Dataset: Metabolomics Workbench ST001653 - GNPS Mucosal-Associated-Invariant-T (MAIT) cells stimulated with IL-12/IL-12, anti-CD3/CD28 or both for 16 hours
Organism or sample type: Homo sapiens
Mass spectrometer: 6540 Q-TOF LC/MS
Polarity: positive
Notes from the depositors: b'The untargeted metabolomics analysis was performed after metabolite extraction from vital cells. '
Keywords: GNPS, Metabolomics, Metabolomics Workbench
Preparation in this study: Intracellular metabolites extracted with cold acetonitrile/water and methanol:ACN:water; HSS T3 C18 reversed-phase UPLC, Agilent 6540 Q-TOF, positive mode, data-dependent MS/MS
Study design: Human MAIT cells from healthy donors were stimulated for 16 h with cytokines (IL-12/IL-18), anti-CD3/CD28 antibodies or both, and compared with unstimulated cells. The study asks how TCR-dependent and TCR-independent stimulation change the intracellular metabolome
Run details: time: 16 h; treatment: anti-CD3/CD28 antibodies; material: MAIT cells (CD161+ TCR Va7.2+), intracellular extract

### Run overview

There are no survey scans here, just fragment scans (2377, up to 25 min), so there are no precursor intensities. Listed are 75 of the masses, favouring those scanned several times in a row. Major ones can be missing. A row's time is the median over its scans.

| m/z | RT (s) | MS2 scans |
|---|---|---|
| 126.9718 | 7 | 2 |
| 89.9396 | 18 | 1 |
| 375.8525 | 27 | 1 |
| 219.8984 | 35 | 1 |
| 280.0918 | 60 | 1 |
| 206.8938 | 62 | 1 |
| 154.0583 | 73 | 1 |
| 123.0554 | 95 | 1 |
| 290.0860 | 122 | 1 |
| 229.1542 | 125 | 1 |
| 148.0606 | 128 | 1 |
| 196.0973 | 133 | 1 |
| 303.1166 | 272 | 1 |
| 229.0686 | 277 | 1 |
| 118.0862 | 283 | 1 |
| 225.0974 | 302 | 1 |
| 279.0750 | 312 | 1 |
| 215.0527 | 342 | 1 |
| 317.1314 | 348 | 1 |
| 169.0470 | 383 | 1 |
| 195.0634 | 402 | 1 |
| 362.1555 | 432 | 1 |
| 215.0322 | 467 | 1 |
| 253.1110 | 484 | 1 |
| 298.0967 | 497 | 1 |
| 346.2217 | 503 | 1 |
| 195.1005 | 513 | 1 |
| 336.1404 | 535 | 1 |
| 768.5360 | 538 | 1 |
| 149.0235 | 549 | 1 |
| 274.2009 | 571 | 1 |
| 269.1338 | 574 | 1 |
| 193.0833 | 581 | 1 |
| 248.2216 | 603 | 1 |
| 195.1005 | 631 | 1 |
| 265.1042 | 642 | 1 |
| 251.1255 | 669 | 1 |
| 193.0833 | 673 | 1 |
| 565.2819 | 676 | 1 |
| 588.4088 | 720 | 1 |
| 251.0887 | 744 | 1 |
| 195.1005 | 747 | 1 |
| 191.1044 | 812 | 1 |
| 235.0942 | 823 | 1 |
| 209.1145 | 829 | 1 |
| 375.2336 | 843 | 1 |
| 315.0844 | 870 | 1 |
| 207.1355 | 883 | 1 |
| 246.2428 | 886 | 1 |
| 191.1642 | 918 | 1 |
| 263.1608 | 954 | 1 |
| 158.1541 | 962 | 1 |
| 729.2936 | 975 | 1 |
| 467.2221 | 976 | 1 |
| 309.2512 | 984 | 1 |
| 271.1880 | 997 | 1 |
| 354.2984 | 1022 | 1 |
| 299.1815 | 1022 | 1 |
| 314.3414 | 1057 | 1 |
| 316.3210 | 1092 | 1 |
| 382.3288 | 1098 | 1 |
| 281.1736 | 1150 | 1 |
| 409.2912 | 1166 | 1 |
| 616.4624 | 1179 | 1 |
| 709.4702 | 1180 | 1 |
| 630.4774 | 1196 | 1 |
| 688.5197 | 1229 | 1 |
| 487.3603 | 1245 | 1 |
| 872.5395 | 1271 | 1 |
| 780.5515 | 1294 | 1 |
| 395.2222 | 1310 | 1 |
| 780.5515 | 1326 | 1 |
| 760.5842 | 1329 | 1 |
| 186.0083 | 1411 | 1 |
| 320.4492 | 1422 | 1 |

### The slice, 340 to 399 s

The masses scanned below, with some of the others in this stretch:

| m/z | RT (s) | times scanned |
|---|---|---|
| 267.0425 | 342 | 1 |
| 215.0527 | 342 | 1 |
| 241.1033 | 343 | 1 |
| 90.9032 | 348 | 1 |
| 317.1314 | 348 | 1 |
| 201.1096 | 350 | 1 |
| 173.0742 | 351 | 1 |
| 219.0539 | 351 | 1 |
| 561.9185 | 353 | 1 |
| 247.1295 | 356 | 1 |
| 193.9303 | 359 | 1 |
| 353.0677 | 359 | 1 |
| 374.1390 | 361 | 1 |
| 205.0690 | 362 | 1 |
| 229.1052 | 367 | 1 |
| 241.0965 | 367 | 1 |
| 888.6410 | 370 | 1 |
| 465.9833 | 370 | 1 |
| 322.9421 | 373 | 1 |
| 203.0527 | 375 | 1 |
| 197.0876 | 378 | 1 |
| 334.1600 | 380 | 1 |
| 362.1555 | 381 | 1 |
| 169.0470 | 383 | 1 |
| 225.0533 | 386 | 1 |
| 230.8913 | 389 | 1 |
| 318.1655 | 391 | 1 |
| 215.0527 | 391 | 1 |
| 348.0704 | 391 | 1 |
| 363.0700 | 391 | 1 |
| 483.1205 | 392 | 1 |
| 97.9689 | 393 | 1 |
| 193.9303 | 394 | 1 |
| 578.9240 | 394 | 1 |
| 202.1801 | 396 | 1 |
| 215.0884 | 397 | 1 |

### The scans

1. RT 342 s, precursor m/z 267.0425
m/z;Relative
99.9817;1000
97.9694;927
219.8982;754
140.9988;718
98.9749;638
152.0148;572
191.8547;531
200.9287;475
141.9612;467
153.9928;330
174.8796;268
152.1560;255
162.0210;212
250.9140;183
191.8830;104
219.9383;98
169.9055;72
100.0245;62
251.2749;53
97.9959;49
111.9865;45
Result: Likely inorganic or metal-containing ion. Estimated probability 0.65.

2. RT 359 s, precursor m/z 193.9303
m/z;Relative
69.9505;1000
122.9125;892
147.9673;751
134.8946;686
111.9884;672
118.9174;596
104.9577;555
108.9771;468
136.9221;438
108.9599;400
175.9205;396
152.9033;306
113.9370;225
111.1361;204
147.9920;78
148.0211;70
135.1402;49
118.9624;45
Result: Likely inorganic or metal-containing ion. Estimated probability 0.65.

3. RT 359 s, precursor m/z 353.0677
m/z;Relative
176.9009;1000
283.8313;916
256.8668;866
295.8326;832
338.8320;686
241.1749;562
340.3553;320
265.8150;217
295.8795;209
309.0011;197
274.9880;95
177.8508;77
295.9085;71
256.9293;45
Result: Likely inorganic or metal-containing ion. Estimated probability 0.65.

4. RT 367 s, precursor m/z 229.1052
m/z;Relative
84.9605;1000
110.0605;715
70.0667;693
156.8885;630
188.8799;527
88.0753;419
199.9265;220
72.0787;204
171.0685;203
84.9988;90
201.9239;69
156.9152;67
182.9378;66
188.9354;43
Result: Fragments with one fitting formula: 110.0605 C6H8NO+, 88.0753 C4H10NO+.

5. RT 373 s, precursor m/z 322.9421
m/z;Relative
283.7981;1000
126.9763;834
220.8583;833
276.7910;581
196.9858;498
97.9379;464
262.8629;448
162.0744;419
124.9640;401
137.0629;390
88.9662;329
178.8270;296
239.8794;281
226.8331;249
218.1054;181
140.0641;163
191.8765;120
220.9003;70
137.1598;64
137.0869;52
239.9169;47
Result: Likely inorganic or metal-containing ion. Estimated probability 0.65.

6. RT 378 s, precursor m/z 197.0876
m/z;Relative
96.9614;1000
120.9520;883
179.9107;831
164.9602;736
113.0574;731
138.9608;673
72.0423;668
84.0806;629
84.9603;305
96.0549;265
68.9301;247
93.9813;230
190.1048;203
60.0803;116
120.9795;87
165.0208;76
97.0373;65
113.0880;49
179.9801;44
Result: Fragments with one fitting formula: 84.0806 C5H10N+, 60.0803 C3H10N+. Often a marker: 84.0806 (lysine or pipecolate immonium); isomers are possible.

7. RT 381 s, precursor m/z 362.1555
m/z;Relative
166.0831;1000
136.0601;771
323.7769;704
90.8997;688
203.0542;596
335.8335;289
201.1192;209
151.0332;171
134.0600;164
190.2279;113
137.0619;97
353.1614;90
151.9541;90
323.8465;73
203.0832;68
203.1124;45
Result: Best ion formula, uncertain: C14H24N3O8+. This spectrum alone may not be enough to confirm it. Estimated probability 0.55.
Structure candidates for C14H23N3O8 [M+H]+, most likely first: Asp-Glu-Val, CC(C)C(NC(=O)C(CCC(=O)O)NC(=O)C(N)CC(=O)O)C(=O)O (27%) | other (73%)
Peak assignments: 134.0600 C8H8NO+ | 136.0601 C4H10NO4+ | 203.0542 C8H11O6+

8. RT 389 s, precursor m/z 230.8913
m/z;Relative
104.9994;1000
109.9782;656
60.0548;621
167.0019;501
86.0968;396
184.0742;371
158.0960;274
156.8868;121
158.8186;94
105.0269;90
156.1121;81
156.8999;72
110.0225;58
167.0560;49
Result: Unknown.

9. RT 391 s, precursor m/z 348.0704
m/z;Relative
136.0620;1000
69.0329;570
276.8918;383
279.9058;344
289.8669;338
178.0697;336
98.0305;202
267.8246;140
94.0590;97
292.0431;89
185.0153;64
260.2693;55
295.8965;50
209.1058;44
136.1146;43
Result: Tentatively adenosine 5'-monophosphate, Nc1ncnc2c1ncn2C1OC(COP(=O)(O)O)C(O)C1O or a related isomer (C10H14N5O7P, [M+H]+). Estimated probability 0.65.
Peak assignments: 69.0329 C4H5O+ | 136.0620 C5H6N5+ | 292.0431 C7H11N5O6P+ loss of C3H4O

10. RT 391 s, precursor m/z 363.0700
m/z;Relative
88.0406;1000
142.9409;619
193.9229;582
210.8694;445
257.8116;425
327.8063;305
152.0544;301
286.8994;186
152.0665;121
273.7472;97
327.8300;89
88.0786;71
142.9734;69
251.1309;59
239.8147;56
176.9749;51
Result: Likely inorganic or metal-containing ion. Estimated probability 0.65.

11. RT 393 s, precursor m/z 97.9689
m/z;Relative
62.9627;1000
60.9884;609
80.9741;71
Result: Likely inorganic or metal-containing ion. Estimated probability 0.80.

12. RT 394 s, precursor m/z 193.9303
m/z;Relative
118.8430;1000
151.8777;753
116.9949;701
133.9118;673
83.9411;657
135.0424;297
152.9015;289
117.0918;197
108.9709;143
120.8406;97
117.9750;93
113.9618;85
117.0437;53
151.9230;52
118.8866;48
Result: Likely inorganic or metal-containing ion. Estimated probability 0.65.

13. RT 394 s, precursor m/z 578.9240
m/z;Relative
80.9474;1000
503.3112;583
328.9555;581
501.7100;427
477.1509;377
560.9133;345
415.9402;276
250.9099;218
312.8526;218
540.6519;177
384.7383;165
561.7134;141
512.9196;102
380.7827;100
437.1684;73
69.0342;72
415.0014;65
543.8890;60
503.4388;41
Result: Likely inorganic or metal-containing ion. Estimated probability 0.65.

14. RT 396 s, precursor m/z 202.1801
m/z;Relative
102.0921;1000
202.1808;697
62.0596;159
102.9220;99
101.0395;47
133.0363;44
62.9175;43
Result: [M+H]+ of C11H23NO2, probably 4-Hydroxy-1-(2-hydroxyethyl)-2,2,6,6-tetramethylpiperidine, CC1(C)CC(O)CC(C)(C)N1CCO. Estimated probability 0.82.
Structure candidates for C11H23NO2 [M+H]+, most likely first: 4-Hydroxy-1-(2-hydroxyethyl)-2,2,6,6-tetramethylpiperidine, CC1(C)CC(O)CC(C)(C)N1CCO (82%) | other (18%)
Peak assignments: 62.0596 C2H8NO+ | 102.0921 C5H12NO+ | 202.1808 C11H24NO2+ (precursor)

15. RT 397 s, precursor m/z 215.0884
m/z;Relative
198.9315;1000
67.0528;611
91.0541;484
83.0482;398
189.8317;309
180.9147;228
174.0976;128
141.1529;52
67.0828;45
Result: Likely formula C14H14S ([M+H]+, ion C14H15S+). Some main peaks are unassigned, so the spectrum may be mixed.

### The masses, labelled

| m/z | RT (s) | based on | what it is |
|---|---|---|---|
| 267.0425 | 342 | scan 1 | probably an inorganic or metal-containing ion |
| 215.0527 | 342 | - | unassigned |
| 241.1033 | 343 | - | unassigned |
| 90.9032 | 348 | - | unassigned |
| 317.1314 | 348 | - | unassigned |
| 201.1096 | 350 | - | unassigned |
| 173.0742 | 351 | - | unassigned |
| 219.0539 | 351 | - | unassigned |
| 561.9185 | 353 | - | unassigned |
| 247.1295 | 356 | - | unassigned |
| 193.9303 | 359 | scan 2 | probably an inorganic or metal-containing ion |
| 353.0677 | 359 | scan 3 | probably an inorganic or metal-containing ion |
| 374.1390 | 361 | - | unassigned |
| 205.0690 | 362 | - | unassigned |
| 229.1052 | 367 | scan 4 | unassigned |
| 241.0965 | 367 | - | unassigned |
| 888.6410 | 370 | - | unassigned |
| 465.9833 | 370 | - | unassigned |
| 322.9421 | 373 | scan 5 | probably an inorganic or metal-containing ion |
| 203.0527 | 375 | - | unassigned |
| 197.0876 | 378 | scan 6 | unassigned |
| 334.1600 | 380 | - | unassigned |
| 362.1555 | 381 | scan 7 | tentatively C14H24N3O8+ |
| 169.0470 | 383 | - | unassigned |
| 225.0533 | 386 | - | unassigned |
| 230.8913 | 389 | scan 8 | unassigned |
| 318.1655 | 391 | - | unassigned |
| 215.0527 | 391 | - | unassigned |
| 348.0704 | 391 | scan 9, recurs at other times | tentatively adenosine 5'-monophosphate or an isomer, C10H14N5O7P [M+H]+ (perhaps background, or a peak's tail) |
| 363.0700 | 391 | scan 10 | probably an inorganic or metal-containing ion |
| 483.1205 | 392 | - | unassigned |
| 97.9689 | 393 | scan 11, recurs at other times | probably an inorganic or metal-containing ion (perhaps background, or a peak's tail) |
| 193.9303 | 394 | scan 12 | probably an inorganic or metal-containing ion |
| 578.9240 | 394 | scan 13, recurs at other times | probably an inorganic or metal-containing ion (perhaps background, or a peak's tail) |
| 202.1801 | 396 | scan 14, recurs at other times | likely 4-Hydroxy-1-(2-hydroxyethyl)-2,2,6,6-tetramethylpiperidine, C11H23NO2 [M+H]+, usually a lab contaminant (perhaps background, or a peak's tail) |
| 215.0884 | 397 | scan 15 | probably C14H14S [M+H]+ (the spectrum may be mixed) |